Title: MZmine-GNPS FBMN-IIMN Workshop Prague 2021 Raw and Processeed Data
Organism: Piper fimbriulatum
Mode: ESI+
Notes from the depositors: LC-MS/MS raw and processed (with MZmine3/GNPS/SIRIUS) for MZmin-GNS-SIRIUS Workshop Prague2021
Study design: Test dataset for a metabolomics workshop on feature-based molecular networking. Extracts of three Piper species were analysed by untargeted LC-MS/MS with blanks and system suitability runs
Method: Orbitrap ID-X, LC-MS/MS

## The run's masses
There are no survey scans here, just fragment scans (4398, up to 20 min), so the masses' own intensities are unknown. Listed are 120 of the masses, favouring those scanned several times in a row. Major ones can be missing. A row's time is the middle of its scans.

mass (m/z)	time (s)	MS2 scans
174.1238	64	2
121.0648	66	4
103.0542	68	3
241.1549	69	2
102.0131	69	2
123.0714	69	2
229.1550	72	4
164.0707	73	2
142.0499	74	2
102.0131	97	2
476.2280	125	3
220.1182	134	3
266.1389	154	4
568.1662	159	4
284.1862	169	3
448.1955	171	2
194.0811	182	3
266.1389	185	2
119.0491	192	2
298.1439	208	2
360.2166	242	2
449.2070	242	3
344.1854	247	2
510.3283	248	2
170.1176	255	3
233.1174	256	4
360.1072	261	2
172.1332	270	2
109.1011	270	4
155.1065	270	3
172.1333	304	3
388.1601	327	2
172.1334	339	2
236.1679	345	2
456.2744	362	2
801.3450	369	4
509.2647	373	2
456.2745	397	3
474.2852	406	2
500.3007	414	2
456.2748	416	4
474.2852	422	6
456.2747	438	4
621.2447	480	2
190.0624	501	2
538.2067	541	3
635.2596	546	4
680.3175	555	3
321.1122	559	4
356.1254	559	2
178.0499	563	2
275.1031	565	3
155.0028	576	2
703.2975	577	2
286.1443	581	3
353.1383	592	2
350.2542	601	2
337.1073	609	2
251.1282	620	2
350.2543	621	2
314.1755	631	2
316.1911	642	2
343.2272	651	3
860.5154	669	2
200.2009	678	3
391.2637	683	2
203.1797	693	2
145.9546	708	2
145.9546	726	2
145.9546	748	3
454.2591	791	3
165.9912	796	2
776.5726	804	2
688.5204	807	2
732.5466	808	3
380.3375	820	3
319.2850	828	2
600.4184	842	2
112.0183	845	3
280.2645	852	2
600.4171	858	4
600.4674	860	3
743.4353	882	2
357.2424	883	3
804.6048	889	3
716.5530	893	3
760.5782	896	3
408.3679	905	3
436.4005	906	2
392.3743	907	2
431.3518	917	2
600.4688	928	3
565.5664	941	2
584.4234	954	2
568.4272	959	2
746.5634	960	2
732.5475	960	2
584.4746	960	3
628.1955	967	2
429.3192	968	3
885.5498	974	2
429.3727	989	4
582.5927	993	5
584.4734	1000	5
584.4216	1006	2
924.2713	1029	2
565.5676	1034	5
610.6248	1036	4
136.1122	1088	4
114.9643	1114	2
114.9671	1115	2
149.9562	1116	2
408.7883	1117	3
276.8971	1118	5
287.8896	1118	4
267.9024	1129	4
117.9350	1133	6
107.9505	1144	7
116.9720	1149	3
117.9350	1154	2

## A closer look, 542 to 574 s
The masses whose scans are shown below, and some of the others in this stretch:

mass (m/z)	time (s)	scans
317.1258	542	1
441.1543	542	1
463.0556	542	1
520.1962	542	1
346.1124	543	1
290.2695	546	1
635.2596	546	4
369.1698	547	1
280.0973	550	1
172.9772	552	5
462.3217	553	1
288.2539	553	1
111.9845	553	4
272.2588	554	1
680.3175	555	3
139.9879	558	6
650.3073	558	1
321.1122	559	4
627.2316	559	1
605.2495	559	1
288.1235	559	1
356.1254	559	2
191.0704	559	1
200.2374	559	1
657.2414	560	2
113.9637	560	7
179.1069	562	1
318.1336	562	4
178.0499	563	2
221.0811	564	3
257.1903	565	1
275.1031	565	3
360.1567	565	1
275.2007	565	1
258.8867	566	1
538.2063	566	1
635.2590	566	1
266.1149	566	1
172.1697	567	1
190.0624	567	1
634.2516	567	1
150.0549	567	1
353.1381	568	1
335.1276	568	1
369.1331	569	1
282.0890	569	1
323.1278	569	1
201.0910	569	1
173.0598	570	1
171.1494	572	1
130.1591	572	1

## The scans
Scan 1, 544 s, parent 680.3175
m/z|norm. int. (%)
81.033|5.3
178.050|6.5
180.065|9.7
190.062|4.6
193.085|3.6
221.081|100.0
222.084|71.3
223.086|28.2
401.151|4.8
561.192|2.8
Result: Best ion formula, uncertain: C36H46N3O10+. (p = 0.64).
Assigned peaks: 221.081: C12H13O4+; 180.065: C9H10NO3+; 178.050: C9H8NO3+; 81.033: C5H5O+

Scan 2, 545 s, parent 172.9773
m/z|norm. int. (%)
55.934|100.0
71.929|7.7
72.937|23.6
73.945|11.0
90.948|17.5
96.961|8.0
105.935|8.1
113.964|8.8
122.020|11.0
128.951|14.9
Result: Likely inorganic or metal-containing ion. (p = 0.80)

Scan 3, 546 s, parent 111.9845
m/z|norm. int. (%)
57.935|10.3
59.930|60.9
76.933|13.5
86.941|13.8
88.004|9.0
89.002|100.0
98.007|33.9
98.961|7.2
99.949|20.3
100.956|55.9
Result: Likely inorganic or metal-containing ion. (p = 0.80)

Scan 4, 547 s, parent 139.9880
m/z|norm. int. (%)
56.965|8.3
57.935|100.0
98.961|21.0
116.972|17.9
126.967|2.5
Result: Likely inorganic or metal-containing ion. (p = 0.80)

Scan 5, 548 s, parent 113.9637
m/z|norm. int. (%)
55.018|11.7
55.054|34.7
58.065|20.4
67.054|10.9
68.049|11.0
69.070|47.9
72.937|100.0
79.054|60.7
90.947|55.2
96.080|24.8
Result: No annotation.

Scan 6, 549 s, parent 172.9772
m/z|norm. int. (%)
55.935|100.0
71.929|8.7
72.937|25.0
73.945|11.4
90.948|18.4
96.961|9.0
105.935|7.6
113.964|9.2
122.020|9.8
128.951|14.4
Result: Likely inorganic or metal-containing ion. (p = 0.80)

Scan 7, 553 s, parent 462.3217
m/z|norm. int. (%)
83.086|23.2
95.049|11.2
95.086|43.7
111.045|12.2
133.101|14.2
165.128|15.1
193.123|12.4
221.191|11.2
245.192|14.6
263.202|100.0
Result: Best ion formula, uncertain: C27H44NO5+.

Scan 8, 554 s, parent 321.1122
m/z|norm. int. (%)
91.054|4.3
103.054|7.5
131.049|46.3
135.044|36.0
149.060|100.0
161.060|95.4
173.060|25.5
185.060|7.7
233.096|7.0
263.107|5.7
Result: Composition C20H17O4+; not identified further. (p = 0.99).
Assigned peaks: 263.107: C18H15O2+; 233.096: C17H13O+; 185.060: C12H9O2+; 173.060: C11H9O2+; 161.060: C10H9O2+; 149.060: C9H9O2+; 135.044: C8H7O2+; 131.049: C9H7O+; 103.054: C8H7+; 91.054: C7H7+

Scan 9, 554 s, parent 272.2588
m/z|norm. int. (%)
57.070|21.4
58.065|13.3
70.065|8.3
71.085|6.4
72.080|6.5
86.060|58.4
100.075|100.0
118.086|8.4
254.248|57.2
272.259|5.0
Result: Composition C16H34NO2+; not identified further. (p = 1.00).
Assigned peaks: 272.259: C16H34NO2+ precursor; 254.248: C16H32NO+; 118.086: C5H12NO2+; 100.075: C5H10NO+; 86.060: C4H8NO+; 72.080: C4H10N+; 71.085: C5H11+; 70.065: C4H8N+; 58.065: C3H8N+; 57.070: C4H9+

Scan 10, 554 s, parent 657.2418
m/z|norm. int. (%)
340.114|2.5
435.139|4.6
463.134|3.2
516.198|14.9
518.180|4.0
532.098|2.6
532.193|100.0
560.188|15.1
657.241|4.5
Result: Likely Piperlongumine, COc1cc(C=CC(=O)N2CCC=CC2=O)cc(OC)c1OC (C17H19NO5, [2M+Na]+). (p = 0.82). Class: Cinnamic acids and derivatives. Another ion of the same compound would help confirm this.
Assigned peaks: 657.241: C34H38N2NaO10+ precursor; 516.198: C28H31NNaO7+

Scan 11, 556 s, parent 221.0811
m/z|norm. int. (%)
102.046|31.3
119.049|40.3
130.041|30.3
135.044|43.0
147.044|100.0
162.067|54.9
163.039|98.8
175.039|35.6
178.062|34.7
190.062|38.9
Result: Composition C12H13O4+; not identified further. (p = 1.00). Class: Cinnamic acids and derivatives. May be an in-source fragment.
Assigned peaks: 190.062: C11H10O3+•; 178.062: C10H10O3+•; 175.039: C10H7O3+; 163.039: C9H7O3+; 162.067: C10H10O2+•; 147.044: C9H7O2+; 135.044: C8H7O2+; 130.041: C9H6O+•; 119.049: C8H7O+; 102.046: C8H6+•

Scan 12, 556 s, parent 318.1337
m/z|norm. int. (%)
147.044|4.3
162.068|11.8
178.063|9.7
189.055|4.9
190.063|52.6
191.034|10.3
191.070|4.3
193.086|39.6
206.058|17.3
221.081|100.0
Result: C17H19NO5, seen as [M+H]+. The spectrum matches Piperlongumine, c1(C=CC(=O)N2CCC=CC2=O)cc(OC)c(OC)c(OC)c1 (MSI level 2). Class: Cinnamic acids and derivatives.
Assigned peaks: 221.081: C12H13O4+ (*C(=O)C=Cc1cc(OC)c(OC)c(OC)c1); 206.058: C11H10O4+•; 193.086: C11H13O3+ (*C=Cc1cc(OC)c(OC)c(OC)c1); 191.070: C11H11O3+; 191.034: C10H7O4+; 190.063: C11H10O3+•; 189.055: C11H9O3+; 162.068: C10H10O2+•; 147.044: C9H7O2+ coumaroyl acylium

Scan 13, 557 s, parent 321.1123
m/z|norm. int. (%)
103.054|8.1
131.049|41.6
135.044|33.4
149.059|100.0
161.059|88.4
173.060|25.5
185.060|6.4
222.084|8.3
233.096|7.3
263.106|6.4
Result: Composition C20H17O4+; not identified further. (p = 0.99).
Assigned peaks: 263.106: C18H15O2+; 233.096: C17H13O+; 185.060: C12H9O2+; 173.060: C11H9O2+; 161.059: C10H9O2+; 149.059: C9H9O2+; 135.044: C8H7O2+; 131.049: C9H7O+; 103.054: C8H7+

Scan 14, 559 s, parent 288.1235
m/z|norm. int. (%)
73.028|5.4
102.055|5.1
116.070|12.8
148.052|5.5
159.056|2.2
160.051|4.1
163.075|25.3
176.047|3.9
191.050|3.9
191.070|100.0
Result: Ion C16H18NO4+, likely [M+H]+ of C16H17NO4; structure open. (p = 0.96). Class: Cinnamic acids and derivatives.
Assigned peaks: 191.070: C11H11O3+; 163.075: C10H11O2+; 116.070: C5H10NO2+; 102.055: C4H8NO2+; 73.028: C3H5O2+
Structure candidates for C16H17NO4 [M+H]+, most likely first: COc1ccc(C=CC(=O)N2CCC=CC2=O)cc1OC 43%; something else 57%

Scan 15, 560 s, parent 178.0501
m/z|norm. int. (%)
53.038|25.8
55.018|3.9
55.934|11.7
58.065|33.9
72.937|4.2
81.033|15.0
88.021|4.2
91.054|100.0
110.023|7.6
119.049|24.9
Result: Best ion formula, uncertain: C9H8NO3+. (p = 0.76).
Assigned peaks: 119.049: C8H7O+; 110.023: C5H4NO2+; 91.054: C7H7+; 81.033: C5H5O+; 53.038: C4H5+

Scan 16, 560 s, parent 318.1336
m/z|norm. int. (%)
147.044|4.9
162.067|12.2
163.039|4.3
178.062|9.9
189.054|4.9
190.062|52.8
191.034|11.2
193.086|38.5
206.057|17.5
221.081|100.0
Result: [M+H]+ of Piperlongumine (C17H19NO5); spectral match. COc1cc(C=CC(=O)N2CCC=CC2=O)cc(OC)c1OC. Belongs to Cinnamic acids and derivatives.
Assigned peaks: 221.081: C12H13O4+ (*C(=O)C=Cc1cc(OC)c(OC)c(OC)c1); 206.057: C11H10O4+•; 193.086: C11H13O3+ (*C=Cc1cc(OC)c(OC)c(OC)c1); 191.034: C10H7O4+; 190.062: C11H10O3+•; 189.054: C11H9O3+; 163.039: C9H7O3+ caffeoyl acylium; 162.067: C10H10O2+•; 147.044: C9H7O2+ coumaroyl acylium

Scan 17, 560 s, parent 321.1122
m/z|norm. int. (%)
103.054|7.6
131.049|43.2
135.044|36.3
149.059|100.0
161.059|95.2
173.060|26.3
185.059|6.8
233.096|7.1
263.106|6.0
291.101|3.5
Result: Composition C20H17O4+; not identified further. (p = 0.99).
Assigned peaks: 263.106: C18H15O2+; 233.096: C17H13O+; 185.059: C12H9O2+; 173.060: C11H9O2+; 161.059: C10H9O2+; 149.059: C9H9O2+; 135.044: C8H7O2+; 131.049: C9H7O+; 103.054: C8H7+

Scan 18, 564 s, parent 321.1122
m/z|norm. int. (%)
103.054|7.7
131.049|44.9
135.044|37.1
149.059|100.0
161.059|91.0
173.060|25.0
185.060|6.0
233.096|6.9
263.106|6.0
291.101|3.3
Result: Composition C20H17O4+; not identified further. (p = 0.99).
Assigned peaks: 263.106: C18H15O2+; 185.060: C12H9O2+; 173.060: C11H9O2+; 161.059: C10H9O2+; 149.059: C9H9O2+; 135.044: C8H7O2+; 131.049: C9H7O+; 103.054: C8H7+

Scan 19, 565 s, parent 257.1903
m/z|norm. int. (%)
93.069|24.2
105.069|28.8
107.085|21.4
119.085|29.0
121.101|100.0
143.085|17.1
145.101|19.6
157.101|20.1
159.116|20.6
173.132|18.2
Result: Composition C18H25O+; not identified further. (p = 1.00). Class: Prenol lipids.
Assigned peaks: 173.132: C13H17+; 159.116: C12H15+; 157.101: C12H13+; 145.101: C11H13+; 143.085: C11H11+; 121.101: C9H13+; 119.085: C9H11+; 107.085: C8H11+; 105.069: C8H9+; 93.069: C7H9+

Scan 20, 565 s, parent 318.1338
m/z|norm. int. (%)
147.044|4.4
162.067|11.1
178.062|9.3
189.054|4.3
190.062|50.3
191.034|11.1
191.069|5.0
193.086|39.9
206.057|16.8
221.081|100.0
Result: Level 2: Piperlongumine | C17H19NO5 | [M+H]+ | COc1cc(C=CC(=O)N2CCC=CC2=O)cc(OC)c1OC. (Phenylpropanoids and polyketides / Cinnamic acids and derivatives).
Assigned peaks: 221.081: C12H13O4+ (*C(=O)C=Cc1cc(OC)c(OC)c(OC)c1); 206.057: C11H10O4+•; 193.086: C11H13O3+ (*C=Cc1cc(OC)c(OC)c(OC)c1); 191.069: C11H11O3+; 191.034: C10H7O4+; 190.062: C11H10O3+•; 189.054: C11H9O3+; 162.067: C10H10O2+•; 147.044: C9H7O2+ coumaroyl acylium

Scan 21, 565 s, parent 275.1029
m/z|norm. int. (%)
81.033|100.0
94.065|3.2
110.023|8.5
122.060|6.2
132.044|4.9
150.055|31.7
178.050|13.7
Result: Ion C14H15N2O4+, likely [M+H]+ of C14H14N2O4; structure open. (p = 0.90).
Assigned peaks: 178.050: C9H8NO3+; 150.055: C8H8NO2+; 132.044: C8H6NO+; 122.060: C7H8NO+; 110.023: C5H4NO2+; 81.033: C5H5O+

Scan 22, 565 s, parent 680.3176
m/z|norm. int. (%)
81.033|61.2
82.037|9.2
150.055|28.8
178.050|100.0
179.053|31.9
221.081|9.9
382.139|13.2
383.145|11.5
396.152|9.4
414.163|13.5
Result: Small ions: 81.033 C5H5O+. Ranked ion formulas (unconfirmed): C36H46N3O10+ 0.10.

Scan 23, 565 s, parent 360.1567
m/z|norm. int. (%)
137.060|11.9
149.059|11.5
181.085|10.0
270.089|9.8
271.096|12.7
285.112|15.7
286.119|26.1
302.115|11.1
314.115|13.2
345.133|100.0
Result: Small ions: 137.060 C8H9O2+.

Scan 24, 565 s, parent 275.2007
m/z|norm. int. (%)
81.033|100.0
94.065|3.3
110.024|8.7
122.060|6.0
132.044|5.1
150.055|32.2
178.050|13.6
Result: Best ion formula, uncertain: C18H27O2+. (p = 0.55).
Assigned peaks: 81.033: C5H5O+

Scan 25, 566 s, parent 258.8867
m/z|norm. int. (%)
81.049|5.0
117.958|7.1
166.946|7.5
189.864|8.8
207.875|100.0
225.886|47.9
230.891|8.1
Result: Likely inorganic or metal-containing ion. (p = 0.80)

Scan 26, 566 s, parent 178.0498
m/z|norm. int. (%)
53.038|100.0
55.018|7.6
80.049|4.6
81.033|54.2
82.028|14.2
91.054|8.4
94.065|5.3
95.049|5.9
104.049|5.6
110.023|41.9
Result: Composition C9H8NO3+; not identified further. (p = 1.00).
Assigned peaks: 110.023: C5H4NO2+; 104.049: C7H6N+; 95.049: C6H7O+; 94.065: C6H8N+; 91.054: C7H7+; 82.028: C4H4NO+; 81.033: C5H5O+; 80.049: C5H6N+; 55.018: C3H3O+; 53.038: C4H5+

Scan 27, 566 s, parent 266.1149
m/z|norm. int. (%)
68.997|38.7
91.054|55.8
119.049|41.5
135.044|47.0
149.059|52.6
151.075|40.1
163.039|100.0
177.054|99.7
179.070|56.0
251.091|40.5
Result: Small ions: 151.075 C9H11O2+, 91.054 C7H7+. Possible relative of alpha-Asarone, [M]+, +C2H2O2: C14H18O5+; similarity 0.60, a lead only.

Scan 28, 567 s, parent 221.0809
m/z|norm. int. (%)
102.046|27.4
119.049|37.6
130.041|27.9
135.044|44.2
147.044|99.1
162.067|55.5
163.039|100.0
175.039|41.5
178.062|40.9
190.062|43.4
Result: Composition C12H13O4+; not identified further. (p = 1.00). Class: Cinnamic acids and derivatives. May be an in-source fragment.
Assigned peaks: 190.062: C11H10O3+•; 178.062: C10H10O3+•; 175.039: C10H7O3+; 163.039: C9H7O3+; 162.067: C10H10O2+•; 147.044: C9H7O2+; 135.044: C8H7O2+; 130.041: C9H6O+•; 119.049: C8H7O+; 102.046: C8H6+•

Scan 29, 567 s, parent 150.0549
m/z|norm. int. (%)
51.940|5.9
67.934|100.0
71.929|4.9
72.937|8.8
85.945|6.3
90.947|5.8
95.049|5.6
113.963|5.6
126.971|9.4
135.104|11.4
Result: Composition C8H8NO2+; not identified further. Much of the strong signal is not assigned to this ion.

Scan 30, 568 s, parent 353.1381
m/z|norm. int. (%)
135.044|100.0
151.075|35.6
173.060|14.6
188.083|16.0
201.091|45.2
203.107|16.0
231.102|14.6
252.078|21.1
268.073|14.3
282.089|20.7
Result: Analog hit: eudesmin | COc1ccc(C2OCC3C(c4ccc(OC)c(OC)c4)OCC23)cc1OC | [M+H-H2O]+ | delta -16.0313 | -CH4. That gives C21H21O5+. The formula is firmer than the structure.
Assigned peaks: 282.089: C17H14O4+•; 268.073: C16H12O4+•; 252.078: C16H12O3+•; 203.107: C13H15O2+; 201.091: C13H13O2+; 188.083: C12H12O2+•; 173.060: C11H9O2+; 151.075: C9H11O2+; 135.044: C8H7O2+

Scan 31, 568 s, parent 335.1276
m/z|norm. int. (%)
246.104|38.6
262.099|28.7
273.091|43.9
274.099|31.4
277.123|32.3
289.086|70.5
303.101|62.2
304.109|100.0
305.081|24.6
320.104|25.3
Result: Composition C21H19O4+; not identified further. (p = 1.00).
Assigned peaks: 320.104: C20H16O4+•; 305.081: C19H13O4+; 304.109: C20H16O3+•; 303.101: C20H15O3+; 289.086: C19H13O3+; 277.123: C19H17O2+; 274.099: C19H14O2+•; 273.091: C19H13O2+; 262.099: C18H14O2+•; 246.104: C18H14O+•

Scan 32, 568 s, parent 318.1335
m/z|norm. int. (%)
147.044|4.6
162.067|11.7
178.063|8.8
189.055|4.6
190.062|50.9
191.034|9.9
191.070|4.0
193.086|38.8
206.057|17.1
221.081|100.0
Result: [M+H]+, C17H19NO5, O(C)c1cc(C=CC(=O)N2CCC=CC2=O)cc(OC)c1OC, Piperlongumine [level 2]. (Phenylpropanoids and polyketides > Cinnamic acids and derivatives).
Assigned peaks: 221.081: C12H13O4+ (*C(=O)C=Cc1cc(OC)c(OC)c(OC)c1); 206.057: C11H10O4+•; 193.086: C11H13O3+ (*C=Cc1cc(OC)c(OC)c(OC)c1); 191.070: C11H11O3+; 191.034: C10H7O4+; 190.062: C11H10O3+•; 189.055: C11H9O3+; 162.067: C10H10O2+•; 147.044: C9H7O2+ coumaroyl acylium

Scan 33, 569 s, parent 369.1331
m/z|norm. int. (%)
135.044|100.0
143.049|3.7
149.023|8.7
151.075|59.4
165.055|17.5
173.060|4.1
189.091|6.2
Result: Composition C21H21O6+; not identified further. (p = 1.00).
Assigned peaks: 189.091: C12H13O2+; 173.060: C11H9O2+; 165.055: C9H9O3+; 151.075: C9H11O2+; 149.023: C8H5O3+; 135.044: C8H7O2+

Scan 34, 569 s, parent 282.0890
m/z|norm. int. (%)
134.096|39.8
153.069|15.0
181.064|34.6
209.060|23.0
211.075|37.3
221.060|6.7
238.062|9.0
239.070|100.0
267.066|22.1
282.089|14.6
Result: Small ions: 134.096 C9H12N+. Ranked ion formulas (unconfirmed): C14H17ClNO3+ 0.26.

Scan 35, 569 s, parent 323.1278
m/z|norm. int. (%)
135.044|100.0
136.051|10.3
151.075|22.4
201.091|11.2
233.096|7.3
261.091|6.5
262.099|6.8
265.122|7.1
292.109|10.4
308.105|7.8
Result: Composition C20H19O4+; not identified further. May be an in-source fragment. (p = 0.99).
Assigned peaks: 292.109: C19H16O3+•; 265.122: C18H17O2+; 233.096: C17H13O+; 201.091: C13H13O2+; 151.075: C9H11O2+; 136.051: C8H8O2+•; 135.044: C8H7O2+

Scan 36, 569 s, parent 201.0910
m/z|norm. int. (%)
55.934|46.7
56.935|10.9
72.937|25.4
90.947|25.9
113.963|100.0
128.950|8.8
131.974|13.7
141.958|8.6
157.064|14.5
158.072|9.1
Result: Composition C13H13O2+; not identified further. May be an in-source fragment. Much of the strong signal is not assigned to this ion.

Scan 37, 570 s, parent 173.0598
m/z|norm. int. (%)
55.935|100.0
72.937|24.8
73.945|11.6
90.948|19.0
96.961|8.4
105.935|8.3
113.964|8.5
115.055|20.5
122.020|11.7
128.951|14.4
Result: Best ion formula, uncertain: C11H9O2+. May be an in-source fragment. Much of the strong signal is not assigned to this ion.

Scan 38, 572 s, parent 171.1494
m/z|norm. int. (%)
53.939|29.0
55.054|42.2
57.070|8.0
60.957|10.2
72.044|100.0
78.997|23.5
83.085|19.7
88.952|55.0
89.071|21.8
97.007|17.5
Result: Ion C9H19N2O+, likely [M+H]+ of C9H18N2O; structure open. (p = 0.97).
Assigned peaks: 89.071: C3H9N2O+; 83.085: C6H11+; 72.044: C3H6NO+; 57.070: C4H9+; 55.054: C4H7+
Structure candidates for C9H18N2O [M+H]+, most likely first: 3-Cyclohexyl-1,1-dimethylurea, CN(C)C(=O)NC1CCCCC1 32%; something else 68%

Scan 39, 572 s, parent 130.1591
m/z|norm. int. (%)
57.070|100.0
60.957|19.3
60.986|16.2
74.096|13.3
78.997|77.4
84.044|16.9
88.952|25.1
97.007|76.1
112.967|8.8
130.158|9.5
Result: Best ion formula, uncertain: C8H20N+. Much of the strong signal is not assigned to this ion.

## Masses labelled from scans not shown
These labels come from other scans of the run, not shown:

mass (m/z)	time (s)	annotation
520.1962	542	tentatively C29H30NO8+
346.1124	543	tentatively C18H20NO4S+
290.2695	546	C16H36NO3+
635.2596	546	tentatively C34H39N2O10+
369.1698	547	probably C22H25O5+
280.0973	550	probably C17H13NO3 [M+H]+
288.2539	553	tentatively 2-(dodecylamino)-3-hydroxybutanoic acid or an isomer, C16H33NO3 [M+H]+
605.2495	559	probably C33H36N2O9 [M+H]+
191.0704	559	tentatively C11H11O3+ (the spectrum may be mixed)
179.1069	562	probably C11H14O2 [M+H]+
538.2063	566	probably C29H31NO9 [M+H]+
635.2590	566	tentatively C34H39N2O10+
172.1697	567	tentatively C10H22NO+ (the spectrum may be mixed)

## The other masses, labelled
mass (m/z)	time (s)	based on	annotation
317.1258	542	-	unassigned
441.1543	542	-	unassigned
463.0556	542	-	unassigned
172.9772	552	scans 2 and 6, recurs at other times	probably an inorganic or metal-containing ion (perhaps background, or a peak's tail)
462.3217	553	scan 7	tentatively C27H44NO5+
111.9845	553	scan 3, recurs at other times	probably an inorganic or metal-containing ion (perhaps background, or a peak's tail)
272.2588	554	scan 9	C16H34NO2+
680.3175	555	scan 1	tentatively C36H46N3O10+
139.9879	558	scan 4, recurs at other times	probably an inorganic or metal-containing ion (perhaps background, or a peak's tail)
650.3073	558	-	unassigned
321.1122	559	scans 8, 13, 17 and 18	C20H17O4+
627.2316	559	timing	probably [M+Na]+ of the molecule that gives 605.2495 (C33H36N2O9)
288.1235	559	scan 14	probably C16H17NO4 [M+H]+
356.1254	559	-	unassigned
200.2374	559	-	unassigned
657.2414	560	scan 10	likely Piperlongumine, C17H19NO5 [2M+Na]+
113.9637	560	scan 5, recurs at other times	unassigned (perhaps background, or a peak's tail)
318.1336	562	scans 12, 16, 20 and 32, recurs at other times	putatively Piperlongumine, C17H19NO5 [M+H]+ (perhaps background, or a peak's tail)
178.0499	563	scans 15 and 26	tentatively C9H8NO3+
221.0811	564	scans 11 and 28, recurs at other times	C12H13O4+ (perhaps background, or a peak's tail)
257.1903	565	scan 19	C18H25O+
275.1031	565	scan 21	probably C14H14N2O4 [M+H]+
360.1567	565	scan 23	unassigned
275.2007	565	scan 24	tentatively C18H27O2+
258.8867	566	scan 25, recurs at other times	probably an inorganic or metal-containing ion (perhaps background, or a peak's tail)
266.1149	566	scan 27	unassigned
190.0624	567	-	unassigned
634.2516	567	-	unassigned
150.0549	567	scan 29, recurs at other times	probably C8H8NO2+ (the spectrum may be mixed) (perhaps background, or a peak's tail)
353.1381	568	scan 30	C21H21O5+
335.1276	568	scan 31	C21H19O4+
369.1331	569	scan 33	C21H21O6+
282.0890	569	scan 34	unassigned
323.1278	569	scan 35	C20H19O4+
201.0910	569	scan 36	probably C13H13O2+ (the spectrum may be mixed)
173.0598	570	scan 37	tentatively C11H9O2+ (the spectrum may be mixed)
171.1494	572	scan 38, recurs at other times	probably C9H18N2O [M+H]+ (perhaps background, or a peak's tail)
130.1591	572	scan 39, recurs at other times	tentatively C8H20N+ (the spectrum may be mixed) (perhaps background, or a peak's tail)

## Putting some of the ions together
- At 559 s, 2 masses probably come from one molecule, C33H36N2O9: 605.2495 [M+H]+ and 627.2316 [M+Na]+.